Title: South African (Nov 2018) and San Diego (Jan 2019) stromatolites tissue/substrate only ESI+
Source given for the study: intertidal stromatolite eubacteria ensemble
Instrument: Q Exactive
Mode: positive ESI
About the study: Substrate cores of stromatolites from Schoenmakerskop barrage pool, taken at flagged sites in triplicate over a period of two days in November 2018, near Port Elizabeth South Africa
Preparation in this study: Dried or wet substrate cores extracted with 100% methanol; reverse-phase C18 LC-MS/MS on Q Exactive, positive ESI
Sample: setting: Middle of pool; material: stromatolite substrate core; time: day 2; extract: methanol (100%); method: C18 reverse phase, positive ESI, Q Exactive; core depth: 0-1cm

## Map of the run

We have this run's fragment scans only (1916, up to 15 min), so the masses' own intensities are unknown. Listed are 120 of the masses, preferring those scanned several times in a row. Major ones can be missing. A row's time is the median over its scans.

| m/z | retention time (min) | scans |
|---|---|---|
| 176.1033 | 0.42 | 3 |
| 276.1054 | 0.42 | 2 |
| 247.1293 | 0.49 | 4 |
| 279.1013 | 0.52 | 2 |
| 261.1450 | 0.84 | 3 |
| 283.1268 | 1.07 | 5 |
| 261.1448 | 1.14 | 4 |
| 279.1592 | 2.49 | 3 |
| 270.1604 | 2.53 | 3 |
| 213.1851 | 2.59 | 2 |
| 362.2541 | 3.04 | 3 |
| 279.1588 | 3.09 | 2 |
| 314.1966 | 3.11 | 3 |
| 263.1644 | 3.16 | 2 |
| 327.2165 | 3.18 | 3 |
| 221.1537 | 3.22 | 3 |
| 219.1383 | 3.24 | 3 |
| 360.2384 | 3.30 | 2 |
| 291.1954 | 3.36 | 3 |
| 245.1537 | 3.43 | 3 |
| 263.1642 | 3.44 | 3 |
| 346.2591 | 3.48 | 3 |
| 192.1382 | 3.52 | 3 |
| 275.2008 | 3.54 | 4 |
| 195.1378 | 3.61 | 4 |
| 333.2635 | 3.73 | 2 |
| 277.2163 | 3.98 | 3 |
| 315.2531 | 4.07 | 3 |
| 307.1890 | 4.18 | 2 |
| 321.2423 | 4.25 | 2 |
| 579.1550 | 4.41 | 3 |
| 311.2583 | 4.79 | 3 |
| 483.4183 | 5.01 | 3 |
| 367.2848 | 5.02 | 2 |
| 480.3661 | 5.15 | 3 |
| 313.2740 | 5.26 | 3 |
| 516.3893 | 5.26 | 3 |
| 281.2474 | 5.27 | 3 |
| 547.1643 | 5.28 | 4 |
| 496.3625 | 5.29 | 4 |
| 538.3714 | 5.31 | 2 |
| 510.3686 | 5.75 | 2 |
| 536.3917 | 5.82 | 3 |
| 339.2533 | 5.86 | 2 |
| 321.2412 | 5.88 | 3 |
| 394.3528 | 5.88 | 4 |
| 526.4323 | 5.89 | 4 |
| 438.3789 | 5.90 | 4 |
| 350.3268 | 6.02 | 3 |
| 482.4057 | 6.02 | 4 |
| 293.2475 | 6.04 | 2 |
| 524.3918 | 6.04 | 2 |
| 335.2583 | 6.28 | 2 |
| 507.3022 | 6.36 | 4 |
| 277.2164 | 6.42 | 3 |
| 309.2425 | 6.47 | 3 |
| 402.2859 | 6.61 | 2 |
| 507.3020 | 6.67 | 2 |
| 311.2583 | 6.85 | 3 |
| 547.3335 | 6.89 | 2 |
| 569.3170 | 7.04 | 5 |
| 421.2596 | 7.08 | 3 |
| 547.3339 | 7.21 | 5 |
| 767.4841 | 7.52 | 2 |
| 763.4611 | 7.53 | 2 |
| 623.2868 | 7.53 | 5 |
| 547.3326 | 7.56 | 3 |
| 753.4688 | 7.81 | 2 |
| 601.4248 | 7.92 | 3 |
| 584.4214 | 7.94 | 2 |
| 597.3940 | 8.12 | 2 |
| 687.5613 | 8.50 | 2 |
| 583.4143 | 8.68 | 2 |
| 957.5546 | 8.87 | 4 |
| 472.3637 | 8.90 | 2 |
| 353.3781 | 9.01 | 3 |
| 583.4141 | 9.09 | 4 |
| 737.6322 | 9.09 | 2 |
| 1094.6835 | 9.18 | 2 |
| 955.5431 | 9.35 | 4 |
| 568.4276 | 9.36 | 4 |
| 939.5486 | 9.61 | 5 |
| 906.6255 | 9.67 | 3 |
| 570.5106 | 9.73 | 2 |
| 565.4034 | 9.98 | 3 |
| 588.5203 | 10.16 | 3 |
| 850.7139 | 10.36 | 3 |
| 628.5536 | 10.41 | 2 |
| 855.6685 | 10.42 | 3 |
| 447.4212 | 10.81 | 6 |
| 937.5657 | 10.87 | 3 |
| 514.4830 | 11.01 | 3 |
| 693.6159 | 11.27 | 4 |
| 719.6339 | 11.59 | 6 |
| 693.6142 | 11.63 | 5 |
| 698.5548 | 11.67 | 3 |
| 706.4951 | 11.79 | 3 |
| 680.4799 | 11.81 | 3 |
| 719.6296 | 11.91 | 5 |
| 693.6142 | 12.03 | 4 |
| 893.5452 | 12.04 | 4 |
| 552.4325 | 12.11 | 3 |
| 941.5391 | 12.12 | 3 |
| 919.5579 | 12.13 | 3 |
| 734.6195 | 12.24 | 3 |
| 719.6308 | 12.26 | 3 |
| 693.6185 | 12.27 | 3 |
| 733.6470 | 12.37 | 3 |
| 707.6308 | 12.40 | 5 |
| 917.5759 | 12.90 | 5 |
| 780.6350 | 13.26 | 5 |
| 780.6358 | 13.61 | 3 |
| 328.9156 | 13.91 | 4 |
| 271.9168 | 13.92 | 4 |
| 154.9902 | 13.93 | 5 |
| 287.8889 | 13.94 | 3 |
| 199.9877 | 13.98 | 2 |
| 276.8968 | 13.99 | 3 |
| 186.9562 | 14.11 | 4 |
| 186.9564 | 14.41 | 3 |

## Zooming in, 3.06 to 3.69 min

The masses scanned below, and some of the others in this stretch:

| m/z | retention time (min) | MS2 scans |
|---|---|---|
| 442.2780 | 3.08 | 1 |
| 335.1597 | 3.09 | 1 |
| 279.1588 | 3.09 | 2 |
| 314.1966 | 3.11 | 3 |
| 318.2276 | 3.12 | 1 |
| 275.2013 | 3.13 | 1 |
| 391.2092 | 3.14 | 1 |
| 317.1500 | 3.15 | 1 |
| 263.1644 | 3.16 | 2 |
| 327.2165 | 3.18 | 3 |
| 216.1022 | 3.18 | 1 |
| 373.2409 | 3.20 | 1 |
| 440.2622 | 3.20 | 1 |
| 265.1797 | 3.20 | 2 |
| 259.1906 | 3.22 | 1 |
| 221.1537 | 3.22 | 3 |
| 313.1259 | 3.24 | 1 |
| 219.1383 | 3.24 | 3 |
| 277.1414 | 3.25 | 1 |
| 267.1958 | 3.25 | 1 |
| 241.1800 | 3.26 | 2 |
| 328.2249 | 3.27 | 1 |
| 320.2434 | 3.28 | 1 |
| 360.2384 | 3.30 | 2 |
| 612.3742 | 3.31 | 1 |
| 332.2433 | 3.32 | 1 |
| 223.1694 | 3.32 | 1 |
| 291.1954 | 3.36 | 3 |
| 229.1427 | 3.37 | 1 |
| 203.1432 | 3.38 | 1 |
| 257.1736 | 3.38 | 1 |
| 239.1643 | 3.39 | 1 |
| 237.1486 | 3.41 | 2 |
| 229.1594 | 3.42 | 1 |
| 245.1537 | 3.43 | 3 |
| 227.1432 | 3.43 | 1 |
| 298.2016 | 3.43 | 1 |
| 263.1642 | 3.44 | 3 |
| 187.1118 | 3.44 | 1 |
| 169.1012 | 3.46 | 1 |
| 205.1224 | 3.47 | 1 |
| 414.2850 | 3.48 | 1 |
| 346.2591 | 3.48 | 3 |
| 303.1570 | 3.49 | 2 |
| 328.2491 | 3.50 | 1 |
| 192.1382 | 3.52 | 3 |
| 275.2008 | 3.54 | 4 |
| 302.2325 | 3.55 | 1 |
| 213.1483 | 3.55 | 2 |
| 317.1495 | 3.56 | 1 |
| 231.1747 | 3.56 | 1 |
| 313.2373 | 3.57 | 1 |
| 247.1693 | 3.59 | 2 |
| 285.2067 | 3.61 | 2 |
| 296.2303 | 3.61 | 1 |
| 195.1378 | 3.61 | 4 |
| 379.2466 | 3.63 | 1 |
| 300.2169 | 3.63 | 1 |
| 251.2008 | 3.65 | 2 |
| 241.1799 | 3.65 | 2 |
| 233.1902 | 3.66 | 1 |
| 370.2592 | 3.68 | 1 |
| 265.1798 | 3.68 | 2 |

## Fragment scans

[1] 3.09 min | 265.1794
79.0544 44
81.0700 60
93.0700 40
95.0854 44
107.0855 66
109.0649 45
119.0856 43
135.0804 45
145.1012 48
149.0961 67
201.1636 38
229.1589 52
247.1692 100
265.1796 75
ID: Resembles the [M+H-2H2O]+ spectrum of FA 18:2;O3 (m/z 293.2111); the precursor differs by -C2H4. (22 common, 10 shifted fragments) Ion formula C16H25O3+. The link is tentative.
Fragment ions:
265.1796 = C16H25O3+ (precursor)
247.1692 = C16H23O2+ loss of H2O
229.1589 = C16H21O+ loss of 2 H2O
201.1636 = C15H21+ loss of CH2O2 + H2O
149.0961 = C10H13O+ loss of C6H12O2
145.1012 = C11H13+ loss of C5H12O3
135.0804 = C9H11O+ loss of C7H14O2
119.0856 = C9H11+ loss of C7H14O3
109.0649 = C7H9O+ loss of C9H16O2
107.0855 = C8H11+ loss of C8H14O3
95.0854 = C7H11+ loss of C9H14O3
93.0700 = C7H9+ loss of C9H16O3
81.0700 = C6H9+ loss of C10H16O3
79.0544 = C6H7+ loss of C10H18O3

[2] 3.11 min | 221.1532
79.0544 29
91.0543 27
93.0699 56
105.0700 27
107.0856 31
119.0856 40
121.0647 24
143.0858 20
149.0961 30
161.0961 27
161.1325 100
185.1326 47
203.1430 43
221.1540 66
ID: The ion is C14H21O2+. Confidence 1.00.
Fragment ions:
221.1540 = C14H21O2+ (precursor)
203.1430 = C14H19O+ loss of H2O
185.1326 = C14H17+ loss of 2 H2O
161.1325 = C12H17+ loss of C2H4O2
161.0961 = C11H13O+ loss of C3H8O
149.0961 = C10H13O+ loss of C4H8O
143.0858 = C11H11+
121.0647 = C8H9O+ loss of C6H12O
119.0856 = C9H11+ loss of C5H10O2
107.0856 = C8H11+ loss of C6H10O2
105.0700 = C8H9+ loss of C6H12O2
93.0699 = C7H9+ loss of C7H12O2
91.0543 = C7H7+ loss of C7H14O2
79.0544 = C6H7+ loss of C8H14O2

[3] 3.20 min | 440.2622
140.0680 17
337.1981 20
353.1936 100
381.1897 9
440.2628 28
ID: Ranked ion formulas (unconfirmed): C21H39NNaO7+, score 0.43.

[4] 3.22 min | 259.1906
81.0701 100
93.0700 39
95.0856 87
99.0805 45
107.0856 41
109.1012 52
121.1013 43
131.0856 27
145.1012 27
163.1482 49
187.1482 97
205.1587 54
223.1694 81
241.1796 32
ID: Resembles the [M+H]+ spectrum of 8-hydroxy-8-(3-octyloxiran-2-yl)octanoic acid (CCCCCCCCC1OC1C(O)CCCCCCC(=O)O, m/z 315.2530); the precursor differs by -C4H8. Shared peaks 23, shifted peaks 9. Formula C14H26O4, [M+H]+. The scaffold is a hypothesis.
Fragment ions:
223.1694 = C14H23O2+ loss of 2 H2O
205.1587 = C14H21O+ loss of 3 H2O
187.1482 = C14H19+
131.0856 = C10H11+
109.1012 = C8H13+ loss of C6H14O4
107.0856 = C8H11+
99.0805 = C6H11O+ loss of C8H16O3
95.0856 = C7H11+ loss of C7H16O4
93.0700 = C7H9+
81.0701 = C6H9+ loss of C8H18O4

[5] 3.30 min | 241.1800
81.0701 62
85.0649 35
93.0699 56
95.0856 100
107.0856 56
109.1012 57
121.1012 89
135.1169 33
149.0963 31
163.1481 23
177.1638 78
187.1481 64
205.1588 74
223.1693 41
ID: Appears at about the same time as scan 4, and the two masses fit one molecule, C14H26O4, as [M+H]+ there and [M+H-H2O]+ here. So this ion is probably C14H25O3+.
Fragment ions:
223.1693 = C14H23O2+ loss of H2O
205.1588 = C14H21O+ loss of 2 H2O
187.1481 = C14H19+ loss of 3 H2O
177.1638 = C13H21+ loss of CH2O2 + H2O
163.1481 = C12H19+ loss of C2H6O3
135.1169 = C10H15+ loss of C4H10O3
109.1012 = C8H13+ loss of C6H12O3
107.0856 = C8H11+ loss of C6H14O3
95.0856 = C7H11+ loss of C7H14O3
93.0699 = C7H9+ loss of C7H16O3
85.0649 = C5H9O+ loss of C9H16O2
81.0701 = C6H9+ loss of C8H16O3

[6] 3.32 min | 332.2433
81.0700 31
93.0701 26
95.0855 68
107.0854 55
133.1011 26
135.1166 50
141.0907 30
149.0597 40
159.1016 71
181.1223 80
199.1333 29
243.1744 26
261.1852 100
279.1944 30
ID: The ion is C17H34NO5+. Confidence 1.00.
Fragment ions:
279.1944 = C17H27O3+ loss of 2 H2O + NH3
261.1852 = C17H25O2+
243.1744 = C17H23O+
199.1333 = C11H19O3+ loss of C6H15NO2
181.1223 = C11H17O2+
159.1016 = C8H15O3+ loss of C9H19NO2
149.0597 = C9H9O2+
141.0907 = C8H13O2+ loss of C9H21NO3
135.1166 = C10H15+
133.1011 = C10H13+
107.0854 = C8H11+
95.0855 = C7H11+
93.0701 = C7H9+
81.0700 = C6H9+

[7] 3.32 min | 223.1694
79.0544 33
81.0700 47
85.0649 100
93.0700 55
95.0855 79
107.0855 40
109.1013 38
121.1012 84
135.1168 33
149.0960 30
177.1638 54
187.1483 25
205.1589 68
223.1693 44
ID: The ion is C14H23O2+. Confidence 1.00.
Fragment ions:
223.1693 = C14H23O2+ (precursor)
205.1589 = C14H21O+ loss of H2O
187.1483 = C14H19+ loss of 2 H2O
177.1638 = C13H21+ loss of CH2O2
149.0960 = C10H13O+ loss of C4H10O
135.1168 = C10H15+ loss of C4H8O2
109.1013 = C8H13+ loss of C6H10O2
107.0855 = C8H11+ loss of C6H12O2
95.0855 = C7H11+ loss of C7H12O2
93.0700 = C7H9+ loss of C7H14O2
85.0649 = C5H9O+ loss of C9H14O
81.0700 = C6H9+ loss of C8H14O2
79.0544 = C6H7+ loss of C8H16O2

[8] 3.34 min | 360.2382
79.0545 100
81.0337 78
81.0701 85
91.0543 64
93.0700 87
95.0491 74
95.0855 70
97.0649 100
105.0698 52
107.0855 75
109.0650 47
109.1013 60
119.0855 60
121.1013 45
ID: C18H34NO6+; most likely C18H30O6 as [M+NH4]+. No structure assigned. Confidence 0.93.
Fragment ions:
119.0855 = C9H11+
109.1013 = C8H13+
109.0650 = C7H9O+
107.0855 = C8H11+
105.0698 = C8H9+
97.0649 = C6H9O+
95.0855 = C7H11+
95.0491 = C6H7O+
93.0700 = C7H9+
91.0543 = C7H7+
81.0701 = C6H9+
81.0337 = C5H5O+
79.0545 = C6H7+

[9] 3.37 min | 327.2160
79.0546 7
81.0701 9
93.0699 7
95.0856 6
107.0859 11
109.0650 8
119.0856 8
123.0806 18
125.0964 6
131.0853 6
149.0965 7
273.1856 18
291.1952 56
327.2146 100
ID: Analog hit: FA 18:2;O3 | [M+H-H2O]+ | delta +15.9949 | +O. 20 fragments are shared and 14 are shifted. Ion formula C18H31O5+. Most simply an extra oxygen (hydroxylated or oxidized form), position undetermined. Treat the relationship as a lead only.
Fragment ions:
327.2146 = C18H31O5+ (precursor)
291.1952 = C18H27O3+ loss of 2 H2O
273.1856 = C18H25O2+ loss of 3 H2O
149.0965 = C10H13O+ loss of C8H18O4
131.0853 = C10H11+
125.0964 = C8H13O+
123.0806 = C8H11O+
119.0856 = C9H11+
109.0650 = C7H9O+
107.0859 = C8H11+
95.0856 = C7H11+
93.0699 = C7H9+
81.0701 = C6H9+
79.0546 = C6H7+

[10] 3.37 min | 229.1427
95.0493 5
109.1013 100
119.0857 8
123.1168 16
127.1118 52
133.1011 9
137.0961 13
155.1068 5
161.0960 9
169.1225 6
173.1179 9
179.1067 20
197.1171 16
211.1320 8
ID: C12H21O4+; most likely C12H20O4 as [M+H]+. No structure assigned. Confidence 0.98. Likely class: Keto acids and derivatives.
Fragment ions:
211.1320 = C12H19O3+ loss of H2O
197.1171 = C11H17O3+ loss of CH4O
179.1067 = C11H15O2+
173.1179 = C9H17O3+ loss of C3H4O
169.1225 = C10H17O2+ loss of C2H4O2
161.0960 = C11H13O+
155.1068 = C9H15O2+ loss of C3H6O2
137.0961 = C9H13O+ loss of C3H8O3
133.1011 = C10H13+
127.1118 = C8H15O+ loss of C4H6O3
123.1168 = C9H15+ loss of C3H6O4
119.0857 = C9H11+
109.1013 = C8H13+ loss of C4H8O4
95.0493 = C6H7O+ loss of C6H14O3

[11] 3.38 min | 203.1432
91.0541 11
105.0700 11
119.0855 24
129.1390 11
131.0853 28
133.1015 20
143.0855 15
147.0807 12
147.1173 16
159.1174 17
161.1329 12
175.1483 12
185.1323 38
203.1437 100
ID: The ion is C14H19O+. Confidence 1.00.
Fragment ions:
203.1437 = C14H19O+ (precursor)
185.1323 = C14H17+ loss of H2O
175.1483 = C13H19+ loss of CO
161.1329 = C12H17+ loss of C2H2O
159.1174 = C12H15+ loss of C2H4O
147.1173 = C11H15+ loss of C3H4O
147.0807 = C10H11O+ loss of C4H8
143.0855 = C11H11+ loss of C3H8O
133.1015 = C10H13+ loss of C4H6O
131.0853 = C10H11+ loss of C4H8O
119.0855 = C9H11+ loss of C5H8O
105.0700 = C8H9+ loss of C6H10O
91.0541 = C7H7+ loss of C7H12O

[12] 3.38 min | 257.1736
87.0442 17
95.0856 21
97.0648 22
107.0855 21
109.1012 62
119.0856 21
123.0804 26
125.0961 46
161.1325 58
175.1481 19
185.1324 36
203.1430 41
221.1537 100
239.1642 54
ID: Tentatively the lipid FA 14:2;O2 (C14H24O4, [M+H]+). Confidence 0.62.
Fragment ions:
239.1642 = C14H23O3+ loss of H2O
221.1537 = C14H21O2+ loss of 2 H2O
203.1430 = C14H19O+ loss of 3 H2O
185.1324 = C14H17+
175.1481 = C13H19+
161.1325 = C12H17+
125.0961 = C8H13O+ loss of C6H12O3
123.0804 = C8H11O+ loss of C6H14O3
119.0856 = C9H11+
109.1012 = C8H13+ loss of C6H12O4
107.0855 = C8H11+ loss of C6H14O4
97.0648 = C6H9O+ loss of C8H16O3
95.0856 = C7H11+ loss of C7H14O4
87.0442 = C4H7O2+ loss of C10H18O2

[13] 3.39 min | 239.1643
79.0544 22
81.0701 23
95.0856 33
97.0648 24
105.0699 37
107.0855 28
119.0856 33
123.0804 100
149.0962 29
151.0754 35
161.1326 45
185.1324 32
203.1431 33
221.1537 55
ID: The ion is C14H23O3+. Confidence 0.99.
Fragment ions:
221.1537 = C14H21O2+ loss of H2O
203.1431 = C14H19O+ loss of 2 H2O
185.1324 = C14H17+ loss of 3 H2O
161.1326 = C12H17+ loss of C2H6O3
151.0754 = C9H11O2+ loss of C5H12O
149.0962 = C10H13O+ loss of C4H10O2
123.0804 = C8H11O+ loss of C6H12O2
119.0856 = C9H11+ loss of C5H12O3
107.0855 = C8H11+ loss of C6H12O3
105.0699 = C8H9+ loss of C6H14O3
97.0648 = C6H9O+ loss of C8H14O2
95.0856 = C7H11+ loss of C7H12O3
81.0701 = C6H9+ loss of C8H14O3
79.0544 = C6H7+ loss of C8H16O3

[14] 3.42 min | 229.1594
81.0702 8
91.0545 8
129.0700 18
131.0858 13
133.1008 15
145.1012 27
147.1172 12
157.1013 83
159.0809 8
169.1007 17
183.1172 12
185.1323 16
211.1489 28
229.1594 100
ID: The ion is C16H21O+. Confidence 1.00.
Fragment ions:
229.1594 = C16H21O+ (precursor)
211.1489 = C16H19+ loss of H2O
185.1323 = C14H17+ loss of C2H4O
183.1172 = C14H15+ loss of C2H6O
169.1007 = C13H13+ loss of C3H8O
159.0809 = C11H11O+ loss of C5H10
157.1013 = C12H13+ loss of C4H8O
147.1172 = C11H15+ loss of C5H6O
145.1012 = C11H13+ loss of C5H8O
133.1008 = C10H13+ loss of C6H8O
131.0858 = C10H11+ loss of C6H10O
129.0700 = C10H9+ loss of C6H12O
91.0545 = C7H7+ loss of C9H14O
81.0702 = C6H9+ loss of C10H12O

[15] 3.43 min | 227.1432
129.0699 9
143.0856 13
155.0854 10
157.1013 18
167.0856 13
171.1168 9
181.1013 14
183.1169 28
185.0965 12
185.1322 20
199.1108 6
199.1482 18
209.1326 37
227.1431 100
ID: The ion is C16H19O+. Confidence 1.00.
Fragment ions:
227.1431 = C16H19O+ (precursor)
209.1326 = C16H17+ loss of H2O
199.1482 = C15H19+ loss of CO
185.1322 = C14H17+ loss of C2H2O
185.0965 = C13H13O+ loss of C3H6
183.1169 = C14H15+ loss of C2H4O
181.1013 = C14H13+ loss of C2H6O
171.1168 = C13H15+ loss of C3H4O
167.0856 = C13H11+ loss of C3H8O
157.1013 = C12H13+ loss of C4H6O
155.0854 = C12H11+ loss of C4H8O
143.0856 = C11H11+ loss of C5H8O
129.0699 = C10H9+ loss of C6H10O

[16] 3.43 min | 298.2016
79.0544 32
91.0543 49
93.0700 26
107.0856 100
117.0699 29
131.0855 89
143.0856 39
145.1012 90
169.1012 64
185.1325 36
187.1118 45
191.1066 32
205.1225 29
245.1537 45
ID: C16H28NO4+; most likely C16H24O4 as [M+NH4]+. No structure assigned. Confidence 0.94.
Ranked candidates for C16H24O4 [M+NH4]+:
28% CCC(=O)C=CC1CCC(O)C1CC=CCCC(=O)O
72% none of these
Fragment ions:
245.1537 = C16H21O2+ loss of 2 H2O + NH3
205.1225 = C13H17O2+
187.1118 = C13H15O+
185.1325 = C14H17+
169.1012 = C13H13+
145.1012 = C11H13+
143.0856 = C11H11+
131.0855 = C10H11+
117.0699 = C9H9+
107.0856 = C8H11+ loss of C8H17NO4
93.0700 = C7H9+
91.0543 = C7H7+
79.0544 = C6H7+

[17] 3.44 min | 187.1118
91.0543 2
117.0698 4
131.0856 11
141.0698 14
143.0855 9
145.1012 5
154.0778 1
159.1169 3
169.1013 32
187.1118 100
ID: The ion is C13H15O+. Confidence 0.99.
Fragment ions:
187.1118 = C13H15O+ (precursor)
169.1013 = C13H13+ loss of H2O
159.1169 = C12H15+ loss of CO
145.1012 = C11H13+ loss of C2H2O
143.0855 = C11H11+ loss of C2H4O
141.0698 = C11H9+ loss of C2H6O
131.0856 = C10H11+ loss of C3H4O
117.0698 = C9H9+ loss of C4H6O
91.0543 = C7H7+ loss of C6H8O

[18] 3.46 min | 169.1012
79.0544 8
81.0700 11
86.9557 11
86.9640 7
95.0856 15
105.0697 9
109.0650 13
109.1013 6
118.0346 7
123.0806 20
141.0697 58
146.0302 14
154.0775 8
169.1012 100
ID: Ion formula probably C13H13+.

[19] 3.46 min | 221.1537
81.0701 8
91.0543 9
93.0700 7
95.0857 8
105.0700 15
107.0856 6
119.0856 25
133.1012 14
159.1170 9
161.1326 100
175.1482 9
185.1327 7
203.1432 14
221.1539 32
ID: The ion is C14H21O2+. Confidence 1.00.
Fragment ions:
221.1539 = C14H21O2+ (precursor)
203.1432 = C14H19O+ loss of H2O
185.1327 = C14H17+ loss of 2 H2O
175.1482 = C13H19+ loss of CH2O2
161.1326 = C12H17+ loss of C2H4O2
159.1170 = C12H15+ loss of C2H6O2
133.1012 = C10H13+ loss of C4H8O2
119.0856 = C9H11+ loss of C5H10O2
107.0856 = C8H11+ loss of C6H10O2
105.0700 = C8H9+ loss of C6H12O2
95.0857 = C7H11+ loss of C7H10O2
93.0700 = C7H9+ loss of C7H12O2
91.0543 = C7H7+ loss of C7H14O2
81.0701 = C6H9+ loss of C8H12O2

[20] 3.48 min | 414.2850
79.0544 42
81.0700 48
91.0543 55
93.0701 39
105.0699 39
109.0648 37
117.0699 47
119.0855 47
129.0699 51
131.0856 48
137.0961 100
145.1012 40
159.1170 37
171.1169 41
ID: C22H40NO6+; most likely C22H36O6 as [M+NH4]+. No structure assigned. Confidence 0.94.
Fragment ions:
171.1169 = C13H15+
159.1170 = C12H15+
145.1012 = C11H13+
137.0961 = C9H13O+
131.0856 = C10H11+
129.0699 = C10H9+
119.0855 = C9H11+
117.0699 = C9H9+
109.0648 = C7H9O+
105.0699 = C8H9+
93.0701 = C7H9+
91.0543 = C7H7+
81.0700 = C6H9+
79.0544 = C6H7+

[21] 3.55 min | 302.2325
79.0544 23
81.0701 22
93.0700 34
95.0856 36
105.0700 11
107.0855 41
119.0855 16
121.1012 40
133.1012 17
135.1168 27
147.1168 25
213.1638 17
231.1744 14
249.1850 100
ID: C16H32NO4+; most likely C16H28O4 as [M+NH4]+. No structure assigned. Confidence 0.95.
Fragment ions:
249.1850 = C16H25O2+ loss of 2 H2O + NH3
231.1744 = C16H23O+
213.1638 = C16H21+
147.1168 = C11H15+
135.1168 = C10H15+
133.1012 = C10H13+
119.0855 = C9H11+
107.0855 = C8H11+
105.0700 = C8H9+
95.0856 = C7H11+
93.0700 = C7H9+
81.0701 = C6H9+
79.0544 = C6H7+

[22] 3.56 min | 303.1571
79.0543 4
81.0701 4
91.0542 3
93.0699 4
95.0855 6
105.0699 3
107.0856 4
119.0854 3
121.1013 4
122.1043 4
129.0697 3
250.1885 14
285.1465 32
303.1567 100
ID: Elutes with scan 16, and the two masses fit one molecule, C16H24O4, as [M+NH4]+ there and [M+Na]+ here. So this ion is probably C16H24NaO4+.
Fragment ions:
303.1567 = C16H24NaO4+ (precursor)
285.1465 = C16H22NaO3+ loss of H2O
129.0697 = C10H9+
119.0854 = C9H11+ loss of C7H13NaO4
107.0856 = C8H11+ loss of C8H13NaO4
105.0699 = C8H9+ loss of C8H15NaO4
95.0855 = C7H11+
93.0699 = C7H9+
91.0542 = C7H7+
81.0701 = C6H9+
79.0543 = C6H7+

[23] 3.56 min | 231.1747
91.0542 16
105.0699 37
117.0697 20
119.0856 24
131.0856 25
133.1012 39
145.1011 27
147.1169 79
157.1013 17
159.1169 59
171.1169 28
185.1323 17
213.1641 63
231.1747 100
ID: The ion is C16H23O+. Confidence 1.00.
Fragment ions:
231.1747 = C16H23O+ (precursor)
213.1641 = C16H21+ loss of H2O
185.1323 = C14H17+ loss of C2H6O
171.1169 = C13H15+ loss of C3H8O
159.1169 = C12H15+ loss of C4H8O
157.1013 = C12H13+ loss of C4H10O
147.1169 = C11H15+ loss of C5H8O
145.1011 = C11H13+ loss of C5H10O
133.1012 = C10H13+ loss of C6H10O
131.0856 = C10H11+ loss of C6H12O
119.0856 = C9H11+ loss of C7H12O
117.0697 = C9H9+ loss of C7H14O
105.0699 = C8H9+ loss of C8H14O
91.0542 = C7H7+ loss of C9H16O

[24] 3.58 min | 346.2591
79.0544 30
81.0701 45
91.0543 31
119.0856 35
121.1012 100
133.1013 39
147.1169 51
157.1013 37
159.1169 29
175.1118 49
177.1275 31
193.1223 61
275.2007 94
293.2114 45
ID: C18H36NO5+; most likely C18H32O5 as [M+NH4]+. No structure assigned. Confidence 0.97.
Fragment ions:
293.2114 = C18H29O3+ loss of 2 H2O + NH3
275.2007 = C18H27O2+
177.1275 = C12H17O+
175.1118 = C12H15O+
159.1169 = C12H15+
157.1013 = C12H13+
147.1169 = C11H15+
133.1013 = C10H13+
119.0856 = C9H11+
91.0543 = C7H7+
81.0701 = C6H9+
79.0544 = C6H7+

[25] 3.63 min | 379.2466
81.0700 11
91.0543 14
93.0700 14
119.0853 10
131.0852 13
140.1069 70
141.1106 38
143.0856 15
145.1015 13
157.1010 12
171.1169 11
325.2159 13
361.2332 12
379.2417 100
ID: Precursor loses 3 H2O to 325.2159. Small ions: 171.1169 C13H15+, 157.1010 C12H13+, 145.1015 C11H13+, 143.0856 C11H11+, 140.1069 C8H14NO+, 131.0852 C10H11+, 119.0853 C9H11+, 93.0700 C7H9+, 91.0543 C7H7+, 81.0700 C6H9+. Often a marker: 91.0543 (benzyl or tropylium); isomers are possible.

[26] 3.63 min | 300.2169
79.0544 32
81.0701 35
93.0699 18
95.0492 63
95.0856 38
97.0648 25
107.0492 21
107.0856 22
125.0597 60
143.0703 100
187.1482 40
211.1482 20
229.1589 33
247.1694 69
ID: C16H30NO4+; most likely C16H26O4 as [M+NH4]+. No structure assigned. Confidence 0.99.
Fragment ions:
247.1694 = C16H23O2+ loss of 2 H2O + NH3
229.1589 = C16H21O+
211.1482 = C16H19+
187.1482 = C14H19+
143.0703 = C7H11O3+ loss of C9H19NO
125.0597 = C7H9O2+ loss of C9H21NO2
107.0856 = C8H11+ loss of C8H19NO4
107.0492 = C7H7O+
97.0648 = C6H9O+
95.0856 = C7H11+
95.0492 = C6H7O+
93.0699 = C7H9+
81.0701 = C6H9+
79.0544 = C6H7+

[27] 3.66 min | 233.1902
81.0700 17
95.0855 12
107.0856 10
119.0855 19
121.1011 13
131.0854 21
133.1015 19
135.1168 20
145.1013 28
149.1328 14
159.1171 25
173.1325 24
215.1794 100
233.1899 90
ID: The ion is C16H25O+. Confidence 1.00.
Fragment ions:
233.1899 = C16H25O+ (precursor)
215.1794 = C16H23+ loss of H2O
173.1325 = C13H17+ loss of C3H8O
159.1171 = C12H15+ loss of C4H10O
149.1328 = C11H17+ loss of C5H8O
145.1013 = C11H13+ loss of C5H12O
135.1168 = C10H15+ loss of C6H10O
133.1015 = C10H13+ loss of C6H12O
131.0854 = C10H11+ loss of C6H14O
119.0855 = C9H11+ loss of C7H14O
107.0856 = C8H11+ loss of C8H14O
95.0855 = C7H11+ loss of C9H14O
81.0700 = C6H9+ loss of C10H16O

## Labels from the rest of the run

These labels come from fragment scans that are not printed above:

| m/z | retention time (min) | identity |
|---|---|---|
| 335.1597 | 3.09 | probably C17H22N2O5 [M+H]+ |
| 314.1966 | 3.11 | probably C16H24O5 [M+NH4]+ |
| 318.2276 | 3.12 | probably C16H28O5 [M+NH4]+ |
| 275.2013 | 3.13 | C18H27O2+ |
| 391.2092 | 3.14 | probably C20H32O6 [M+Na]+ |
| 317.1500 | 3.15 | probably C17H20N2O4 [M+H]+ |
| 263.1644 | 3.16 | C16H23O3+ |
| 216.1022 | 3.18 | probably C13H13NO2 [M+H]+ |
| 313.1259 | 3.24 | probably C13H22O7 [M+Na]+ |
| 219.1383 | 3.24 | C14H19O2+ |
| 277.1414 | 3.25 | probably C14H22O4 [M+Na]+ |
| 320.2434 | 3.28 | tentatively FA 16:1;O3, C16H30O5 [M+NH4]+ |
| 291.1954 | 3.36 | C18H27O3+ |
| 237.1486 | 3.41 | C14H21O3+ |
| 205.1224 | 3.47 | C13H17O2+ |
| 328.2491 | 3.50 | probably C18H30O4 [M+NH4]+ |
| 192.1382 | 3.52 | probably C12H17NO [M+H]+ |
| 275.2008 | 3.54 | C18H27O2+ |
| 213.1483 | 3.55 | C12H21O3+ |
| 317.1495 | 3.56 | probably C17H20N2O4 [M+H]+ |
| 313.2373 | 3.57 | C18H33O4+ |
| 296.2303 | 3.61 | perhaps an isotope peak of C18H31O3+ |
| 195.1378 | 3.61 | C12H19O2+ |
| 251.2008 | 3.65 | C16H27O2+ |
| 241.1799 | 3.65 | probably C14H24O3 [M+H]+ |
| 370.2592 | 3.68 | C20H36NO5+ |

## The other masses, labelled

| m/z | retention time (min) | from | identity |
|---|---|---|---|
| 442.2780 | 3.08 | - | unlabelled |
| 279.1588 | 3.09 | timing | probably [M+H-H2O]+ of the molecule that gives 314.1966 (C16H24O5) |
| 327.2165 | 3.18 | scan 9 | C18H31O5+ |
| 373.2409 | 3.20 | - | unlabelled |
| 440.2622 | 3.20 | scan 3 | unlabelled |
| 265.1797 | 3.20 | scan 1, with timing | probably [M+H-2H2O]+ of the molecule that gives 318.2276 (C16H28O5) |
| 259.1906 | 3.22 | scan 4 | probably C14H26O4 [M+H]+ |
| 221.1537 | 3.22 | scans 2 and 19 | C14H21O2+ |
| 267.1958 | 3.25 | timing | probably [M+H-2H2O]+ of the molecule that gives 320.2434 (tentatively FA 16:1;O3) |
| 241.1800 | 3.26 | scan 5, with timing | probably [M+H-H2O]+ of the molecule that gives 259.1906 (C14H26O4) |
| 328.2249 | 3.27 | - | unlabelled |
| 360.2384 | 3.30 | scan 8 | probably C18H30O6 [M+NH4]+ |
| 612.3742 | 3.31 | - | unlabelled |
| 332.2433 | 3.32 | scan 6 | C17H34NO5+ |
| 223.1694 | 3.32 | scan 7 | C14H23O2+ |
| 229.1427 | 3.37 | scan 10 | probably C12H20O4 [M+H]+ |
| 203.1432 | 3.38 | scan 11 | C14H19O+ |
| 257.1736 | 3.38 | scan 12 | tentatively FA 14:2;O2, C14H24O4 [M+H]+ |
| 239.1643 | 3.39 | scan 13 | C14H23O3+ |
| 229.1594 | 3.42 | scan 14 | C16H21O+ |
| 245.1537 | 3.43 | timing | probably [M+H-2H2O]+ of the molecule that gives 298.2016 (C16H24O4) |
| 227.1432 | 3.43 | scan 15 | C16H19O+ |
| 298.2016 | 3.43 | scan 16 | probably C16H24O4 [M+NH4]+ |
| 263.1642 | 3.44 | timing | probably [M+H-H2O]+ of the molecule that gives 298.2016 (C16H24O4) |
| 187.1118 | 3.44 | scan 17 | C13H15O+ |
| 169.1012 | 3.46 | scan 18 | tentatively C13H13+ |
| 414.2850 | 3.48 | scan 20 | probably C22H36O6 [M+NH4]+ |
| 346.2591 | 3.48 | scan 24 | probably C18H32O5 [M+NH4]+ |
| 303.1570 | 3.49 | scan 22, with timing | probably [M+Na]+ of the molecule that gives 298.2016 (C16H24O4) |
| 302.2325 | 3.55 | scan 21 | probably C16H28O4 [M+NH4]+ |
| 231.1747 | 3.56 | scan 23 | C16H23O+ |
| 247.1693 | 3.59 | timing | probably [M+H-2H2O]+ of the molecule that gives 300.2169 (C16H26O4) |
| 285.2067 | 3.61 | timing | probably [M+H]+ of the molecule that gives 302.2325 (C16H28O4) |
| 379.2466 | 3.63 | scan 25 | unlabelled |
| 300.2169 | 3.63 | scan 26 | probably C16H26O4 [M+NH4]+ |
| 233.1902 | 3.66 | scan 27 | C16H25O+ |
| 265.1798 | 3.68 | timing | probably [M+H-H2O]+ of the molecule that gives 300.2169 (C16H26O4) |

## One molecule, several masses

- At 3.11 min, 2 masses probably come from one molecule, C16H24O5: 314.1966 [M+NH4]+ and 279.1588 [M+H-H2O]+.
- At 3.12 min, 2 masses probably come from one molecule, C16H28O5: 318.2276 [M+NH4]+ and 265.1797 [M+H-2H2O]+.
- At 3.22 min, 2 masses probably come from one molecule, C14H26O4: 259.1906 [M+H]+ and 241.1800 [M+H-H2O]+.
- At 3.28 min, 2 masses probably come from one molecule, tentatively FA 16:1;O3 (C16H30O5): 320.2434 [M+NH4]+ and 267.1958 [M+H-2H2O]+.
- At 3.43 min, 4 masses probably come from one molecule, C16H24O4: 298.2016 [M+NH4]+, 303.1570 [M+Na]+, 263.1642 [M+H-H2O]+ and 245.1537 [M+H-2H2O]+.
- At 3.55 min, 2 masses probably come from one molecule, C16H28O4: 302.2325 [M+NH4]+ and 285.2067 [M+H]+.
- At 3.63 min, 3 masses probably come from one molecule, C16H26O4: 300.2169 [M+NH4]+, 265.1798 [M+H-H2O]+ and 247.1693 [M+H-2H2O]+.